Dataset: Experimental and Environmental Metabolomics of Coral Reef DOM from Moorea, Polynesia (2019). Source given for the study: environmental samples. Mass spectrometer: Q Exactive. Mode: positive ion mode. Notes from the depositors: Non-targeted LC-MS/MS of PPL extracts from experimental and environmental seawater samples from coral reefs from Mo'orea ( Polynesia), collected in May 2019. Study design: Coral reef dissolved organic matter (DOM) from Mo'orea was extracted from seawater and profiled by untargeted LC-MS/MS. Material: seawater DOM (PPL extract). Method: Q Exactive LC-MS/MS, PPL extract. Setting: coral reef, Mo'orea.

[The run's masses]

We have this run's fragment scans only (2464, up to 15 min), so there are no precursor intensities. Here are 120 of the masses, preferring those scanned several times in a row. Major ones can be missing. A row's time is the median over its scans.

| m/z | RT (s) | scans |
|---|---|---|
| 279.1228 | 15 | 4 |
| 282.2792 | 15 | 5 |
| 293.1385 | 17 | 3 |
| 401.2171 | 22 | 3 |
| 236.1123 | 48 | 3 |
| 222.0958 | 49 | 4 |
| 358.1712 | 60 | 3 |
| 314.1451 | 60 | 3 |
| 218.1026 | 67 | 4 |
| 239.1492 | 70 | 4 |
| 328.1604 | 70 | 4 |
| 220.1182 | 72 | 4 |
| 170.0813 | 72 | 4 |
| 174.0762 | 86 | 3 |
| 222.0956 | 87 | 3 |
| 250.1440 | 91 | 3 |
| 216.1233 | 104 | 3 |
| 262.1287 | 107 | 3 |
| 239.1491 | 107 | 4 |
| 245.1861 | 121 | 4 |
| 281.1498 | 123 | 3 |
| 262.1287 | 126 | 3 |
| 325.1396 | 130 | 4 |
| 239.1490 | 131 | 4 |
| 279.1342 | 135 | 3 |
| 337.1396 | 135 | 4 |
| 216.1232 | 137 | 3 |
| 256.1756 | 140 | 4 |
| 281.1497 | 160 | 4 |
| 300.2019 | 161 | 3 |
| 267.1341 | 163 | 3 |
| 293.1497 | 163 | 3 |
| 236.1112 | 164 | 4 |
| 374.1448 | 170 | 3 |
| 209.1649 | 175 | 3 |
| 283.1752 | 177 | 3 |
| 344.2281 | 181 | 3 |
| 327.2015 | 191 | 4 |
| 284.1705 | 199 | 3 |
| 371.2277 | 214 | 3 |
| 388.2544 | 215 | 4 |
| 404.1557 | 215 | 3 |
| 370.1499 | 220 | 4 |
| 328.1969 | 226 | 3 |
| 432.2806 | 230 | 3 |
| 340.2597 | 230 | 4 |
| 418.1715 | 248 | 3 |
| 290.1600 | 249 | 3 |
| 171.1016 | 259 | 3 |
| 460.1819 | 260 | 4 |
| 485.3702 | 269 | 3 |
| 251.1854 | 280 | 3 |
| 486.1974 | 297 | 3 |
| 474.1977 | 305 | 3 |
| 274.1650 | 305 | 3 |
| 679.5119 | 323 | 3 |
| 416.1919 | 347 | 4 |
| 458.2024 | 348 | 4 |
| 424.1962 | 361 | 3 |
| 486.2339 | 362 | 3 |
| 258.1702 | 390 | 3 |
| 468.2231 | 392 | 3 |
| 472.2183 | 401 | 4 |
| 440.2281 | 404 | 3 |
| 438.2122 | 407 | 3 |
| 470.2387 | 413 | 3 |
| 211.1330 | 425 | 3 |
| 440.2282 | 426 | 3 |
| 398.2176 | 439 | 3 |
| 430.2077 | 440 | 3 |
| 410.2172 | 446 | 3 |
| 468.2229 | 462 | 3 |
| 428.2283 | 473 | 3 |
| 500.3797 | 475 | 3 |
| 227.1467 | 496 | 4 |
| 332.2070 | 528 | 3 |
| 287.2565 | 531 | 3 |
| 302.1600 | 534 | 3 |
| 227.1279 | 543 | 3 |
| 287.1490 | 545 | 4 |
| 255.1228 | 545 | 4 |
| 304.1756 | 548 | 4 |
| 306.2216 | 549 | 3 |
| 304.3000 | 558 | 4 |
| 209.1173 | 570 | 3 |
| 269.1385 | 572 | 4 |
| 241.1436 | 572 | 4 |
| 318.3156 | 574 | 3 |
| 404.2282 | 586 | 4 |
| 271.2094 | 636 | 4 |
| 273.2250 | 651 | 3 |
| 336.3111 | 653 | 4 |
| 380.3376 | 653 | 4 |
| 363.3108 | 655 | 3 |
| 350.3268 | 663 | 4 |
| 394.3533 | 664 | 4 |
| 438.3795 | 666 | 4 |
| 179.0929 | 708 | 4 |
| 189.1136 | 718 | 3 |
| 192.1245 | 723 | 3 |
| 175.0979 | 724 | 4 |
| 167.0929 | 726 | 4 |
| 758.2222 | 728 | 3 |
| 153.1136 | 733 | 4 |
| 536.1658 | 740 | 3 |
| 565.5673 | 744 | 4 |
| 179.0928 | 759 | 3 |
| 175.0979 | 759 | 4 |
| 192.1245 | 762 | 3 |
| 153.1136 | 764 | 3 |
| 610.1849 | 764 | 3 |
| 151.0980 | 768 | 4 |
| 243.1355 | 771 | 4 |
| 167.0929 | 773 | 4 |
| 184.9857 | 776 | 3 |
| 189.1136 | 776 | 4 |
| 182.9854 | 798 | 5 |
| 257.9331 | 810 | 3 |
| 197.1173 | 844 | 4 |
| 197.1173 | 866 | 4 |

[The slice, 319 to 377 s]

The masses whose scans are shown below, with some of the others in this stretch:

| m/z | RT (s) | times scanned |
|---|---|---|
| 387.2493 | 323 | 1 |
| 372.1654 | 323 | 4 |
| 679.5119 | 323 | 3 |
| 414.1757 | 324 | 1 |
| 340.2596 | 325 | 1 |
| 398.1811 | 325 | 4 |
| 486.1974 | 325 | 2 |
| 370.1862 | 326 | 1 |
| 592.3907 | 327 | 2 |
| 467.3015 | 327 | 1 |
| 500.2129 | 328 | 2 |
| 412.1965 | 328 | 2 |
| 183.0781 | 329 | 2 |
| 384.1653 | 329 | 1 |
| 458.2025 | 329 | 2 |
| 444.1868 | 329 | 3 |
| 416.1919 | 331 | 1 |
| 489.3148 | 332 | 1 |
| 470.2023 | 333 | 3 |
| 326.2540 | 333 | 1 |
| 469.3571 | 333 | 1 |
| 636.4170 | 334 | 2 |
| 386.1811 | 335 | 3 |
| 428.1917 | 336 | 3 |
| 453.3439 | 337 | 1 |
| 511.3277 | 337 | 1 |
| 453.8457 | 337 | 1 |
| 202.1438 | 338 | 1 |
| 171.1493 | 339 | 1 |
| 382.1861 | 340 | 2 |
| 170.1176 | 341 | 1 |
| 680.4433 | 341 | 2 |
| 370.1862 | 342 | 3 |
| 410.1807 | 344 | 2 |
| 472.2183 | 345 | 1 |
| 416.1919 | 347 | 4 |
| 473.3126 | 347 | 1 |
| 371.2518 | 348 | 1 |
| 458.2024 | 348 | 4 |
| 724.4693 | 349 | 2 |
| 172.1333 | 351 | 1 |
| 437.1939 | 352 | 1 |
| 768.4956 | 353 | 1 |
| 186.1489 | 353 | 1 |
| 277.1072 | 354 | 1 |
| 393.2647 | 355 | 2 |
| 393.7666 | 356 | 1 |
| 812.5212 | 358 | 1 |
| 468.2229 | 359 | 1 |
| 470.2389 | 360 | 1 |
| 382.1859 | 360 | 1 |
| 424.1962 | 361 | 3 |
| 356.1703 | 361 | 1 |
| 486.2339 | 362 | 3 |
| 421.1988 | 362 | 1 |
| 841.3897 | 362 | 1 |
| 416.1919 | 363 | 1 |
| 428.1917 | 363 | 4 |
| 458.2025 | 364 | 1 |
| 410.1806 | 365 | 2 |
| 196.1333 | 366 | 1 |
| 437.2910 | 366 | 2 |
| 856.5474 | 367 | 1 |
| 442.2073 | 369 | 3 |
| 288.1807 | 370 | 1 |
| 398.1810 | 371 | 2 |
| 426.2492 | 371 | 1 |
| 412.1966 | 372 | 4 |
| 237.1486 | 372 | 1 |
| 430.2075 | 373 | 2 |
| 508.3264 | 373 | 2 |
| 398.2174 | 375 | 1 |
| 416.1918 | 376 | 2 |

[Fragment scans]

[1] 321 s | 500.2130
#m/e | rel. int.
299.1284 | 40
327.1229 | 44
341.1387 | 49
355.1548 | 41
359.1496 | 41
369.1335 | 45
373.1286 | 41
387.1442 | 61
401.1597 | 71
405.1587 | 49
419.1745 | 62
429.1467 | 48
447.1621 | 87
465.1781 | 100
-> The ion is C23H34NO11+.
Annotated peaks:
- m/z 465.1781 C23H29O10+ loss of H2O + NH3
- m/z 401.1597 C22H25O7+
- m/z 387.1442 C21H23O7+
- m/z 373.1286 C20H21O7+
- m/z 369.1335 C21H21O6+
- m/z 359.1496 C20H23O6+
- m/z 355.1548 C21H23O5+
- m/z 341.1387 C20H21O5+

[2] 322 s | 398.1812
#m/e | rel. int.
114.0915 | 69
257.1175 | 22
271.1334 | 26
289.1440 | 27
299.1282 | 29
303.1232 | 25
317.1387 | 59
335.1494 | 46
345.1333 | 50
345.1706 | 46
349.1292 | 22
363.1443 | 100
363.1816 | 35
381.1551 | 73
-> The ion is C19H28NO8+.
Annotated peaks:
- m/z 381.1551 C19H25O8+ loss of NH3
- m/z 363.1443 C19H23O7+ loss of H2O + NH3
- m/z 349.1292 C18H21O7+
- m/z 345.1333 C19H21O6+ loss of 2 H2O + NH3
- m/z 335.1494 C18H23O6+ loss of CH5NO2
- m/z 317.1387 C18H21O5+
- m/z 303.1232 C17H19O5+
- m/z 299.1282 C18H19O4+
- m/z 289.1440 C17H21O4+
- m/z 271.1334 C17H19O3+
- m/z 257.1175 C16H17O3+

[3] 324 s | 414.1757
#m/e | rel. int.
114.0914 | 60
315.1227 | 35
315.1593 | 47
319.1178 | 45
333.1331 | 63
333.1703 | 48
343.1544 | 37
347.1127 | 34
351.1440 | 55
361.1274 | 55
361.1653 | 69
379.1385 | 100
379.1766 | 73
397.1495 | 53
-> The ion is C19H28NO9+.
Annotated peaks:
- m/z 397.1495 C19H25O9+ loss of NH3
- m/z 379.1385 C19H23O8+ loss of H2O + NH3
- m/z 361.1274 C19H21O7+ loss of 2 H2O + NH3
- m/z 351.1440 C18H23O7+ loss of CH5NO2
- m/z 347.1127 C18H19O7+
- m/z 333.1331 C18H21O6+
- m/z 319.1178 C17H19O6+
- m/z 315.1227 C18H19O5+

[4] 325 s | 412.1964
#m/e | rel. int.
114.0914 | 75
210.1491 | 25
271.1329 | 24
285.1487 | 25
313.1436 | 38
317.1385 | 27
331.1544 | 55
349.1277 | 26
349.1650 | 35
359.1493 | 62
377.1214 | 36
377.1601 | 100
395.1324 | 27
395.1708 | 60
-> The ion is C20H30NO8+.
Annotated peaks:
- m/z 395.1708 C20H27O8+ loss of NH3
- m/z 377.1601 C20H25O7+ loss of H2O + NH3
- m/z 359.1493 C20H23O6+ loss of 2 H2O + NH3
- m/z 349.1650 C19H25O6+ loss of CH5NO2
- m/z 349.1277 C18H21O7+
- m/z 331.1544 C19H23O5+
- m/z 317.1385 C18H21O5+
- m/z 313.1436 C19H21O4+
- m/z 285.1487 C18H21O3+
- m/z 271.1329 C17H19O3+
- m/z 210.1491 C12H20NO2+

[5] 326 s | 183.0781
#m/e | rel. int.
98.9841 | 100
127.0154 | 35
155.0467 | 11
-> [M+H]+ of C6H15O4P: Triethyl phosphate, CCOP(=O)(OCC)OCC. Likely class: Organic phosphoric acids and derivatives.
Annotated peaks:
- m/z 155.0467 C4H12O4P+ loss of C2H4
- m/z 127.0154 C2H8O4P+ loss of C4H8
- m/z 98.9841 H4O4P+ loss of C6H12
Ranked candidates for C6H15O4P [M+H]+:
- 0.98 Triethyl phosphate, CCOP(=O)(OCC)OCC
- 0.02 other

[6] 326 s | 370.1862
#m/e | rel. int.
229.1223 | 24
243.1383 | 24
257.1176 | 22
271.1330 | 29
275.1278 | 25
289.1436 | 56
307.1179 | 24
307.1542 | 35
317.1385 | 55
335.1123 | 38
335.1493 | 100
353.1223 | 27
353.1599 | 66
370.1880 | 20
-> C18H28NO7+; most likely C18H24O7 as [M+NH4]+. No structure assigned.
Annotated peaks:
- m/z 370.1880 C18H28NO7+ (precursor)
- m/z 353.1599 C18H25O7+ loss of NH3
- m/z 335.1493 C18H23O6+ loss of H2O + NH3
- m/z 317.1385 C18H21O5+ loss of 2 H2O + NH3
- m/z 307.1542 C17H23O5+ loss of CH5NO2
- m/z 307.1179 C16H19O6+
- m/z 289.1436 C17H21O4+
- m/z 275.1278 C16H19O4+
- m/z 271.1330 C17H19O3+
- m/z 257.1176 C16H17O3+
- m/z 243.1383 C16H19O2+
- m/z 229.1223 C15H17O2+

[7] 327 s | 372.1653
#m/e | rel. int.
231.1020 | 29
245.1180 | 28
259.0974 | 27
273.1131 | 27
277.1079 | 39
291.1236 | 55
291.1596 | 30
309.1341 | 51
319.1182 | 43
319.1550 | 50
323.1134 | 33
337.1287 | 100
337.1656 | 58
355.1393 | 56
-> C17H26NO8+; most likely C17H22O8 as [M+NH4]+. No structure assigned.
Annotated peaks:
- m/z 355.1393 C17H23O8+ loss of NH3
- m/z 337.1287 C17H21O7+ loss of H2O + NH3
- m/z 323.1134 C16H19O7+
- m/z 319.1182 C17H19O6+ loss of 2 H2O + NH3
- m/z 309.1341 C16H21O6+ loss of CH5NO2
- m/z 291.1236 C16H19O5+
- m/z 277.1079 C15H17O5+
- m/z 273.1131 C16H17O4+
- m/z 259.0974 C15H15O4+
- m/z 245.1180 C15H17O3+
- m/z 231.1020 C14H15O3+

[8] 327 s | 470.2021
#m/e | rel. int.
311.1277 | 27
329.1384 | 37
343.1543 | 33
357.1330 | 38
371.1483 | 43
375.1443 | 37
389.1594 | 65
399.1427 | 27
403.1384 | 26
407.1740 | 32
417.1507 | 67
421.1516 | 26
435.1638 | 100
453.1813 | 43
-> C22H32NO10+; most likely C22H28O10 as [M+NH4]+. No structure assigned.
Annotated peaks:
- m/z 435.1638 C22H27O9+ loss of H2O + NH3
- m/z 421.1516 C21H25O9+
- m/z 403.1384 C21H23O8+
- m/z 399.1427 C22H23O7+
- m/z 389.1594 C21H25O7+
- m/z 375.1443 C20H23O7+
- m/z 371.1483 C21H23O6+
- m/z 357.1330 C20H21O6+
- m/z 343.1543 C20H23O5+
- m/z 329.1384 C19H21O5+
- m/z 311.1277 C19H19O4+

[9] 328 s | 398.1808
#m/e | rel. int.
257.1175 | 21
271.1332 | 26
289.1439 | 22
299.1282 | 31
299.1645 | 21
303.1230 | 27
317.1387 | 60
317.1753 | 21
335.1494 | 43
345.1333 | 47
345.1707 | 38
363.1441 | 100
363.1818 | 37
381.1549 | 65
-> C19H28NO8+; most likely C19H24O8 as [M+NH4]+. No structure assigned.
Annotated peaks:
- m/z 381.1549 C19H25O8+ loss of NH3
- m/z 363.1441 C19H23O7+ loss of H2O + NH3
- m/z 345.1333 C19H21O6+ loss of 2 H2O + NH3
- m/z 335.1494 C18H23O6+ loss of CH5NO2
- m/z 317.1387 C18H21O5+
- m/z 303.1230 C17H19O5+
- m/z 299.1282 C18H19O4+
- m/z 289.1439 C17H21O4+
- m/z 271.1332 C17H19O3+
- m/z 257.1175 C16H17O3+

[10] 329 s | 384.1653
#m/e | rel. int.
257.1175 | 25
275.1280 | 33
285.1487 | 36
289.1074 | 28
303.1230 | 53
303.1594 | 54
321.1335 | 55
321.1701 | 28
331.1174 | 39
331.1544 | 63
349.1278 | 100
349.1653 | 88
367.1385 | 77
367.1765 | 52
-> C18H26NO8+; most likely C18H22O8 as [M+NH4]+. No structure assigned.
Annotated peaks:
- m/z 367.1385 C18H23O8+ loss of NH3
- m/z 349.1278 C18H21O7+ loss of H2O + NH3
- m/z 331.1174 C18H19O6+ loss of 2 H2O + NH3
- m/z 321.1335 C17H21O6+ loss of CH5NO2
- m/z 303.1230 C17H19O5+
- m/z 289.1074 C16H17O5+
- m/z 275.1280 C16H19O4+
- m/z 257.1175 C16H17O3+

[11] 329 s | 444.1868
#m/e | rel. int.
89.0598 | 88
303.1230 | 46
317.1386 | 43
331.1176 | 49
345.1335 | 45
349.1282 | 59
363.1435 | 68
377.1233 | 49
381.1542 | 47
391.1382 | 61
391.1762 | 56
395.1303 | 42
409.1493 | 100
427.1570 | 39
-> C20H30NO10+; most likely C20H26O10 as [M+NH4]+. No structure assigned.
Annotated peaks:
- m/z 409.1493 C20H25O9+ loss of H2O + NH3
- m/z 391.1382 C20H23O8+ loss of 2 H2O + NH3
- m/z 381.1542 C19H25O8+ loss of CH5NO2
- m/z 377.1233 C19H21O8+
- m/z 363.1435 C19H23O7+
- m/z 349.1282 C18H21O7+
- m/z 345.1335 C19H21O6+
- m/z 331.1176 C18H19O6+
- m/z 317.1386 C18H21O5+
- m/z 303.1230 C17H19O5+
- m/z 89.0598 C4H9O2+

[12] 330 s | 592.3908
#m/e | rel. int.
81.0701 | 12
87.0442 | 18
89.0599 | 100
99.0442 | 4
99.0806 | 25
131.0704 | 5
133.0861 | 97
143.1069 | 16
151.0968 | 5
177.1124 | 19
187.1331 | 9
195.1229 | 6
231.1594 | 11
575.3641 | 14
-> C26H58NO13+; most likely C26H54O13 as [M+NH4]+. No structure assigned.
Annotated peaks:
- m/z 575.3641 C26H55O13+ loss of NH3
- m/z 231.1594 C12H23O4+
- m/z 195.1229 C8H19O5+
- m/z 187.1331 C10H19O3+
- m/z 177.1124 C8H17O4+
- m/z 151.0968 C6H15O4+
- m/z 143.1069 C8H15O2+
- m/z 133.0861 C6H13O3+
- m/z 131.0704 C6H11O3+
- m/z 99.0806 C6H11O+
- m/z 99.0442 C5H7O2+
- m/z 89.0599 C4H9O2+
- m/z 87.0442 C4H7O2+
- m/z 81.0701 C6H9+

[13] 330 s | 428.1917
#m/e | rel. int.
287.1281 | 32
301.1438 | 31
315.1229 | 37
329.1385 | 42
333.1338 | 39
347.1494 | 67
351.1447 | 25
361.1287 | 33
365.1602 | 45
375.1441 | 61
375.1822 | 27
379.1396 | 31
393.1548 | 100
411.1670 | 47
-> C20H30NO9+; most likely C20H26O9 as [M+NH4]+. No structure assigned.
Annotated peaks:
- m/z 411.1670 C20H27O9+ loss of NH3
- m/z 393.1548 C20H25O8+ loss of H2O + NH3
- m/z 379.1396 C19H23O8+
- m/z 375.1441 C20H23O7+ loss of 2 H2O + NH3
- m/z 365.1602 C19H25O7+ loss of CH5NO2
- m/z 361.1287 C19H21O7+
- m/z 351.1447 C18H23O7+ loss of C2H7NO2
- m/z 347.1494 C19H23O6+
- m/z 333.1338 C18H21O6+
- m/z 329.1385 C19H21O5+
- m/z 315.1229 C18H19O5+
- m/z 301.1438 C18H21O4+
- m/z 287.1281 C17H19O4+

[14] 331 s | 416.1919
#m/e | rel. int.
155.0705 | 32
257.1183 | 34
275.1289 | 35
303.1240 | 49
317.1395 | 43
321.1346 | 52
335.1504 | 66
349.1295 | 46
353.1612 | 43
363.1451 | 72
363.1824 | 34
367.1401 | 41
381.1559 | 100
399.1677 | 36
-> C19H30NO9+; most likely C19H26O9 as [M+NH4]+. No structure assigned.
Annotated peaks:
- m/z 381.1559 C19H25O8+ loss of H2O + NH3
- m/z 367.1401 C18H23O8+
- m/z 363.1451 C19H23O7+ loss of 2 H2O + NH3
- m/z 353.1612 C18H25O7+ loss of CH5NO2
- m/z 349.1295 C18H21O7+
- m/z 335.1504 C18H23O6+
- m/z 321.1346 C17H21O6+
- m/z 317.1395 C18H21O5+
- m/z 303.1240 C17H19O5+
- m/z 275.1289 C16H19O4+
- m/z 257.1183 C16H17O3+
- m/z 155.0705 C8H11O3+

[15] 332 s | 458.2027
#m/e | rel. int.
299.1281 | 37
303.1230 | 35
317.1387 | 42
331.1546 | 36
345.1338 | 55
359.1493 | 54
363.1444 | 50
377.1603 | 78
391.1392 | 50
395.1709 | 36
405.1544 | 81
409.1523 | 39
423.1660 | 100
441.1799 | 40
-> C21H32NO10+; most likely C21H28O10 as [M+NH4]+. No structure assigned.
Annotated peaks:
- m/z 423.1660 C21H27O9+ loss of H2O + NH3
- m/z 405.1544 C21H25O8+ loss of 2 H2O + NH3
- m/z 395.1709 C20H27O8+ loss of CH5NO2
- m/z 391.1392 C20H23O8+
- m/z 377.1603 C20H25O7+
- m/z 363.1444 C19H23O7+
- m/z 359.1493 C20H23O6+
- m/z 345.1338 C19H21O6+
- m/z 331.1546 C19H23O5+
- m/z 317.1387 C18H21O5+
- m/z 299.1281 C18H19O4+

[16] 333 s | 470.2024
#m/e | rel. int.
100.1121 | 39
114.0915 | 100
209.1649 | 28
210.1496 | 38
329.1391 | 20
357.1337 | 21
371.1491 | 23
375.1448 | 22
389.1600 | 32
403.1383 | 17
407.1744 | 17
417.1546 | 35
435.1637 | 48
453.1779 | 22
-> Best ion formula, uncertain: C22H32NO10+.
Annotated peaks:
- m/z 453.1779 C22H29O10+ loss of NH3
- m/z 435.1637 C22H27O9+ loss of H2O + NH3
- m/z 417.1546 C22H25O8+ loss of 2 H2O + NH3
- m/z 403.1383 C21H23O8+
- m/z 389.1600 C21H25O7+
- m/z 375.1448 C20H23O7+
- m/z 371.1491 C21H23O6+
- m/z 357.1337 C20H21O6+
- m/z 329.1391 C19H21O5+
- m/z 210.1496 C12H20NO2+

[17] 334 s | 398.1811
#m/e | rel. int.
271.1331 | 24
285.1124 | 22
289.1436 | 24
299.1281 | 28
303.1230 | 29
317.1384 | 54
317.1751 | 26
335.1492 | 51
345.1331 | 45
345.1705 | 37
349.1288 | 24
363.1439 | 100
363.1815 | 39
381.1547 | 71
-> C19H28NO8+; most likely C19H24O8 as [M+NH4]+. No structure assigned.
Annotated peaks:
- m/z 381.1547 C19H25O8+ loss of NH3
- m/z 363.1439 C19H23O7+ loss of H2O + NH3
- m/z 349.1288 C18H21O7+
- m/z 345.1331 C19H21O6+ loss of 2 H2O + NH3
- m/z 335.1492 C18H23O6+ loss of CH5NO2
- m/z 317.1384 C18H21O5+
- m/z 303.1230 C17H19O5+
- m/z 299.1281 C18H19O4+
- m/z 289.1436 C17H21O4+
- m/z 285.1124 C17H17O4+
- m/z 271.1331 C17H19O3+

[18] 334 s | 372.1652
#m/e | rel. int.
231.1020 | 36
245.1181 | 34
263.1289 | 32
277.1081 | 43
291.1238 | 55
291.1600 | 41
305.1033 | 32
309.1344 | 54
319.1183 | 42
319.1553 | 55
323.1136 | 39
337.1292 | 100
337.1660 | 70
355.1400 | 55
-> C17H26NO8+; most likely C17H22O8 as [M+NH4]+. No structure assigned.
Annotated peaks:
- m/z 355.1400 C17H23O8+ loss of NH3
- m/z 337.1292 C17H21O7+ loss of H2O + NH3
- m/z 323.1136 C16H19O7+
- m/z 319.1183 C17H19O6+ loss of 2 H2O + NH3
- m/z 309.1344 C16H21O6+ loss of CH5NO2
- m/z 305.1033 C16H17O6+
- m/z 291.1238 C16H19O5+
- m/z 277.1081 C15H17O5+
- m/z 263.1289 C15H19O4+
- m/z 245.1181 C15H17O3+
- m/z 231.1020 C14H15O3+

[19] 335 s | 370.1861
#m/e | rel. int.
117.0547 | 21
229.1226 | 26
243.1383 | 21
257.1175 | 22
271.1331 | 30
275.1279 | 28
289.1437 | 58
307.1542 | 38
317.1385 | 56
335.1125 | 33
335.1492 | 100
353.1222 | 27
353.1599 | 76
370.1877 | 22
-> C18H28NO7+; most likely C18H24O7 as [M+NH4]+. No structure assigned.
Annotated peaks:
- m/z 370.1877 C18H28NO7+ (precursor)
- m/z 353.1599 C18H25O7+ loss of NH3
- m/z 335.1492 C18H23O6+ loss of H2O + NH3
- m/z 317.1385 C18H21O5+ loss of 2 H2O + NH3
- m/z 307.1542 C17H23O5+ loss of CH5NO2
- m/z 289.1437 C17H21O4+
- m/z 275.1279 C16H19O4+
- m/z 271.1331 C17H19O3+
- m/z 257.1175 C16H17O3+
- m/z 243.1383 C16H19O2+
- m/z 229.1226 C15H17O2+
- m/z 117.0547 C5H9O3+

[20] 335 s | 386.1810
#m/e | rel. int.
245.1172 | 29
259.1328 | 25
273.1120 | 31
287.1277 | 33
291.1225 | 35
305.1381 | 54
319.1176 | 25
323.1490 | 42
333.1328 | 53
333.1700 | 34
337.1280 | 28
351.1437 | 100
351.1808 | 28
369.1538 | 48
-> C18H28NO8+; most likely C18H24O8 as [M+NH4]+. No structure assigned.
Annotated peaks:
- m/z 369.1538 C18H25O8+ loss of NH3
- m/z 351.1437 C18H23O7+ loss of H2O + NH3
- m/z 337.1280 C17H21O7+
- m/z 333.1328 C18H21O6+ loss of 2 H2O + NH3
- m/z 323.1490 C17H23O6+ loss of CH5NO2
- m/z 319.1176 C17H19O6+
- m/z 305.1381 C17H21O5+
- m/z 291.1225 C16H19O5+
- m/z 287.1277 C17H19O4+
- m/z 273.1120 C16H17O4+
- m/z 259.1328 C16H19O3+
- m/z 245.1172 C15H17O3+

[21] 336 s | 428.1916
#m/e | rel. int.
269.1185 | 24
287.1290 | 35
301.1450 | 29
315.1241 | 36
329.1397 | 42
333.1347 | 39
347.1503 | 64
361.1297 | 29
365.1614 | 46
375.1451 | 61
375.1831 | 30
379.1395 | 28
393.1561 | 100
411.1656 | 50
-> C20H30NO9+; most likely C20H26O9 as [M+NH4]+. No structure assigned.
Annotated peaks:
- m/z 411.1656 C20H27O9+ loss of NH3
- m/z 393.1561 C20H25O8+ loss of H2O + NH3
- m/z 379.1395 C19H23O8+
- m/z 375.1451 C20H23O7+ loss of 2 H2O + NH3
- m/z 365.1614 C19H25O7+ loss of CH5NO2
- m/z 361.1297 C19H21O7+
- m/z 347.1503 C19H23O6+
- m/z 333.1347 C18H21O6+
- m/z 329.1397 C19H21O5+
- m/z 315.1241 C18H19O5+
- m/z 301.1450 C18H21O4+
- m/z 287.1290 C17H19O4+
- m/z 269.1185 C17H17O3+

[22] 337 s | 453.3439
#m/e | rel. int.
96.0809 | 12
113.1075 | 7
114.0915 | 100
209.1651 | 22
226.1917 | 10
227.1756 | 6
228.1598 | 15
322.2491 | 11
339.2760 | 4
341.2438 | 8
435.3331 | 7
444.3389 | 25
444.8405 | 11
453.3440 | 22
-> The ion is C24H45N4O4+.
Annotated peaks:
- m/z 453.3440 C24H45N4O4+ (precursor)
- m/z 435.3331 C24H43N4O3+ loss of H2O
- m/z 341.2438 C18H33N2O4+
- m/z 339.2760 C18H35N4O2+
- m/z 322.2491 C18H32N3O2+
- m/z 228.1598 C12H22NO3+
- m/z 227.1756 C12H23N2O2+
- m/z 226.1917 C12H24N3O+
- m/z 209.1651 C12H21N2O+
- m/z 114.0915 C6H12NO+
- m/z 113.1075 C6H13N2+
- m/z 96.0809 C6H10N+

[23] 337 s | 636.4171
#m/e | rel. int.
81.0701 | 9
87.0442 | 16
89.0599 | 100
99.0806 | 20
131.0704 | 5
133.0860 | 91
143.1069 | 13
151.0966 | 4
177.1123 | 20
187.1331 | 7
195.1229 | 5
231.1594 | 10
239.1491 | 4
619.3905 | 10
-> C28H62NO14+; most likely C28H58O14 as [M+NH4]+. No structure assigned.
Annotated peaks:
- m/z 619.3905 C28H59O14+ loss of NH3
- m/z 239.1491 C10H23O6+
- m/z 231.1594 C12H23O4+
- m/z 195.1229 C8H19O5+
- m/z 187.1331 C10H19O3+
- m/z 177.1123 C8H17O4+
- m/z 151.0966 C6H15O4+
- m/z 143.1069 C8H15O2+
- m/z 133.0860 C6H13O3+
- m/z 131.0704 C6H11O3+
- m/z 99.0806 C6H11O+
- m/z 89.0599 C4H9O2+
- m/z 87.0442 C4H7O2+
- m/z 81.0701 C6H9+

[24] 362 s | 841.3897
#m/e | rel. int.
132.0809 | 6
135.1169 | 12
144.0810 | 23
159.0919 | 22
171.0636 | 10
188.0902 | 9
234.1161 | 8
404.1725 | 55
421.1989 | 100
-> Possibly a dimer of the ion at 421.1989. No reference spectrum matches. No formula scored well. Low-mass fragments fit 159.0919 C10H11N2+, 144.0810 C10H10N+, 135.1169 C10H15+, 132.0809 C9H10N+. Often a marker: 159.0919 (tryptophan immonium); isomers are possible.

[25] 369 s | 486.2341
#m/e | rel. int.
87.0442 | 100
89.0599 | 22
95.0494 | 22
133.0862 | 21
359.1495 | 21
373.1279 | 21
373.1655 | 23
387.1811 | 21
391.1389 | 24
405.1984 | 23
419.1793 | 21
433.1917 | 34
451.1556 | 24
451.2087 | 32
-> The ion is C23H36NO10+.
Annotated peaks:
- m/z 419.1793 C18H29NO10+•
- m/z 405.1984 C18H31NO9+•
- m/z 391.1389 C20H23O8+
- m/z 387.1811 C22H27O6+
- m/z 373.1655 C21H25O6+
- m/z 373.1279 C20H21O7+
- m/z 359.1495 C20H23O6+
- m/z 133.0862 C6H13O3+
- m/z 95.0494 C6H7O+
- m/z 89.0599 C4H9O2+
- m/z 87.0442 C4H7O2+

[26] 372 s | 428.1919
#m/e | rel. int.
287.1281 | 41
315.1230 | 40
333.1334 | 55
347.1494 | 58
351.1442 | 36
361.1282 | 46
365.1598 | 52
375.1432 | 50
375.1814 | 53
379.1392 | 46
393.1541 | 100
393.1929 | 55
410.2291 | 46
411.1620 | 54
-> C20H30NO9+; most likely C20H26O9 as [M+NH4]+. No structure assigned.
Annotated peaks:
- m/z 393.1541 C20H25O8+ loss of H2O + NH3
- m/z 379.1392 C19H23O8+
- m/z 375.1432 C20H23O7+ loss of 2 H2O + NH3
- m/z 365.1598 C19H25O7+ loss of CH5NO2
- m/z 361.1282 C19H21O7+
- m/z 351.1442 C18H23O7+ loss of C2H7NO2
- m/z 347.1494 C19H23O6+
- m/z 333.1334 C18H21O6+
- m/z 315.1230 C18H19O5+
- m/z 287.1281 C17H19O4+

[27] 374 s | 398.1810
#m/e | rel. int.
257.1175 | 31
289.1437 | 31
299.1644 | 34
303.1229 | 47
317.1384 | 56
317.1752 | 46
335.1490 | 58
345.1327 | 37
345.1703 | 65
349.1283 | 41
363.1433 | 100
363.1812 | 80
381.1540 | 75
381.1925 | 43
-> C19H28NO8+; most likely C19H24O8 as [M+NH4]+. No structure assigned.
Annotated peaks:
- m/z 381.1540 C19H25O8+ loss of NH3
- m/z 363.1433 C19H23O7+ loss of H2O + NH3
- m/z 349.1283 C18H21O7+
- m/z 345.1327 C19H21O6+ loss of 2 H2O + NH3
- m/z 335.1490 C18H23O6+ loss of CH5NO2
- m/z 317.1384 C18H21O5+
- m/z 303.1229 C17H19O5+
- m/z 289.1437 C17H21O4+
- m/z 257.1175 C16H17O3+

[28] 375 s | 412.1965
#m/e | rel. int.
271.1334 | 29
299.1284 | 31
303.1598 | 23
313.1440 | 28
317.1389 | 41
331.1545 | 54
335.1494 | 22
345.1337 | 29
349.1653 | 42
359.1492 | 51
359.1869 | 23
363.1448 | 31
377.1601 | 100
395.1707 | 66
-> C20H30NO8+; most likely C20H26O8 as [M+NH4]+. No structure assigned.
Annotated peaks:
- m/z 395.1707 C20H27O8+ loss of NH3
- m/z 377.1601 C20H25O7+ loss of H2O + NH3
- m/z 363.1448 C19H23O7+
- m/z 359.1492 C20H23O6+ loss of 2 H2O + NH3
- m/z 349.1653 C19H25O6+ loss of CH5NO2
- m/z 345.1337 C19H21O6+
- m/z 335.1494 C18H23O6+ loss of C2H7NO2
- m/z 331.1545 C19H23O5+
- m/z 317.1389 C18H21O5+
- m/z 313.1440 C19H21O4+
- m/z 303.1598 C18H23O4+
- m/z 299.1284 C18H19O4+
- m/z 271.1334 C17H19O3+

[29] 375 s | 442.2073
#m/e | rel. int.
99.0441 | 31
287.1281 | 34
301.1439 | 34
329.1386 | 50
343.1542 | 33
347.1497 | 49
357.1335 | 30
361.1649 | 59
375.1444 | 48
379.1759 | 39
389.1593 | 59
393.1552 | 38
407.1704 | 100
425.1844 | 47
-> C21H32NO9+; most likely C21H28O9 as [M+NH4]+. No structure assigned.
Annotated peaks:
- m/z 407.1704 C21H27O8+ loss of H2O + NH3
- m/z 393.1552 C20H25O8+
- m/z 389.1593 C21H25O7+ loss of 2 H2O + NH3
- m/z 379.1759 C20H27O7+ loss of CH5NO2
- m/z 375.1444 C20H23O7+
- m/z 361.1649 C20H25O6+
- m/z 357.1335 C20H21O6+
- m/z 347.1497 C19H23O6+
- m/z 343.1542 C20H23O5+
- m/z 329.1386 C19H21O5+
- m/z 301.1439 C18H21O4+
- m/z 99.0441 C5H7O2+

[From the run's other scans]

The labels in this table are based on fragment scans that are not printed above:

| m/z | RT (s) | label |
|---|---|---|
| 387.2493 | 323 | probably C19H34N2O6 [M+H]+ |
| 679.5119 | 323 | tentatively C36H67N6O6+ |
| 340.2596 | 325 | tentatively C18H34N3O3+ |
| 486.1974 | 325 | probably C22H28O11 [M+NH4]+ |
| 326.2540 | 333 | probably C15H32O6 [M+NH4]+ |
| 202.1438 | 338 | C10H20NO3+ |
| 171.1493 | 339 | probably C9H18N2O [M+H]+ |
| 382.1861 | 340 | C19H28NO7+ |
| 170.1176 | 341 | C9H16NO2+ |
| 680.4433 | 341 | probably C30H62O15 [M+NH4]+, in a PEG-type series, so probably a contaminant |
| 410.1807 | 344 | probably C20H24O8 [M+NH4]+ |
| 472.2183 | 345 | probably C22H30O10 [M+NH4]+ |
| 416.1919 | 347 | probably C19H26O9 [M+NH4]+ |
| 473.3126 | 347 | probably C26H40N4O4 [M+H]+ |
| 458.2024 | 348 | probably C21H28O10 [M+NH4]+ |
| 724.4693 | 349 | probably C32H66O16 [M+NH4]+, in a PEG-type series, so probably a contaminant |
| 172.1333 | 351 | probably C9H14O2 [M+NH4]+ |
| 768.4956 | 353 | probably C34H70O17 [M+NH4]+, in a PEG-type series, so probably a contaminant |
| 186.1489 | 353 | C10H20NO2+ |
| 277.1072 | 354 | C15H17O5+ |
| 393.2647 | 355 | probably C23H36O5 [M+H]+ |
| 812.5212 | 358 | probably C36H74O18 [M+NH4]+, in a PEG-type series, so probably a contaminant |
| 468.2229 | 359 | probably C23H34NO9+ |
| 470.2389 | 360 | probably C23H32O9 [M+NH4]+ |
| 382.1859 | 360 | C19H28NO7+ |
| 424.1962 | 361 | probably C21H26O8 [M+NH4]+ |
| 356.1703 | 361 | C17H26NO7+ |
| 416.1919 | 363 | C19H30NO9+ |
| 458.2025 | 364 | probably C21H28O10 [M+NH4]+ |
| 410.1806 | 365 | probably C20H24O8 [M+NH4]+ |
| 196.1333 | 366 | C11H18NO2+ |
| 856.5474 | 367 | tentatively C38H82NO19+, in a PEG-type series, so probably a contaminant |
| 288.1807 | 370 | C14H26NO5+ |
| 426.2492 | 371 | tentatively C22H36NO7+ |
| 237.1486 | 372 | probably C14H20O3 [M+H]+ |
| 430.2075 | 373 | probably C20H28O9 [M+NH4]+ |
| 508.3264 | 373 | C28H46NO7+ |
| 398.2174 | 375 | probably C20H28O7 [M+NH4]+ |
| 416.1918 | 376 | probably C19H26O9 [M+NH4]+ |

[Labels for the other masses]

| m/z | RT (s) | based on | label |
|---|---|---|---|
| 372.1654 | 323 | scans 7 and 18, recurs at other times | probably C17H22O8 [M+NH4]+ (perhaps background, or a peak's tail) |
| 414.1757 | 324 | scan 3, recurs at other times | C19H28NO9+ (perhaps background, or a peak's tail) |
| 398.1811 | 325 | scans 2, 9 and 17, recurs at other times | probably C19H24O8 [M+NH4]+ (perhaps background, or a peak's tail) |
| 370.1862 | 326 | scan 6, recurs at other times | probably C18H24O7 [M+NH4]+ (perhaps background, or a peak's tail) |
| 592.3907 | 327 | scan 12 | probably C26H54O13 [M+NH4]+, in a PEG-type series, so probably a contaminant |
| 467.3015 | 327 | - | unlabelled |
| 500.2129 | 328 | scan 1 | C23H34NO11+ |
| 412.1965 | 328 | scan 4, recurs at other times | C20H30NO8+ (perhaps background, or a peak's tail) |
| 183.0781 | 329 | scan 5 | Triethyl phosphate, C6H15O4P [M+H]+, usually a lab contaminant |
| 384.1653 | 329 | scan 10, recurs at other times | probably C18H22O8 [M+NH4]+ (perhaps background, or a peak's tail) |
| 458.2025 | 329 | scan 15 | probably C21H28O10 [M+NH4]+ |
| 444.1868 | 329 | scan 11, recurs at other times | probably C20H26O10 [M+NH4]+ (perhaps background, or a peak's tail) |
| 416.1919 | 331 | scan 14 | probably C19H26O9 [M+NH4]+ |
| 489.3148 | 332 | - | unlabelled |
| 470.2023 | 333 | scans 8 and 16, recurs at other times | probably C22H28O10 [M+NH4]+ (perhaps background, or a peak's tail) |
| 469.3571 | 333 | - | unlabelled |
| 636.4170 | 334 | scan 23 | probably C28H58O14 [M+NH4]+, in a PEG-type series, so probably a contaminant |
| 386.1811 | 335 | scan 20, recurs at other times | probably C18H24O8 [M+NH4]+ (perhaps background, or a peak's tail) |
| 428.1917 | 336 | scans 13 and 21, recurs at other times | probably C20H26O9 [M+NH4]+ (perhaps background, or a peak's tail) |
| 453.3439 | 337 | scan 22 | C24H45N4O4+ |
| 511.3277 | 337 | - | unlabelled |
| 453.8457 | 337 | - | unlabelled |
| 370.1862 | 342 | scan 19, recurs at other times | probably C18H24O7 [M+NH4]+ (perhaps background, or a peak's tail) |
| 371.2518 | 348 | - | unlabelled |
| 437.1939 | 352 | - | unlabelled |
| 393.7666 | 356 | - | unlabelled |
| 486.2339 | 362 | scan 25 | C23H36NO10+ |
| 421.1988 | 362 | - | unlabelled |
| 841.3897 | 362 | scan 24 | unlabelled |
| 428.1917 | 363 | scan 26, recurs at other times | probably C20H26O9 [M+NH4]+ (perhaps background, or a peak's tail) |
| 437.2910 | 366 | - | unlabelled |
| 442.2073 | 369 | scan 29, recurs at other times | probably C21H28O9 [M+NH4]+ (perhaps background, or a peak's tail) |
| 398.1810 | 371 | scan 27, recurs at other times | probably C19H24O8 [M+NH4]+ (perhaps background, or a peak's tail) |
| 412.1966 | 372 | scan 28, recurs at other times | probably C20H26O8 [M+NH4]+ (perhaps background, or a peak's tail) |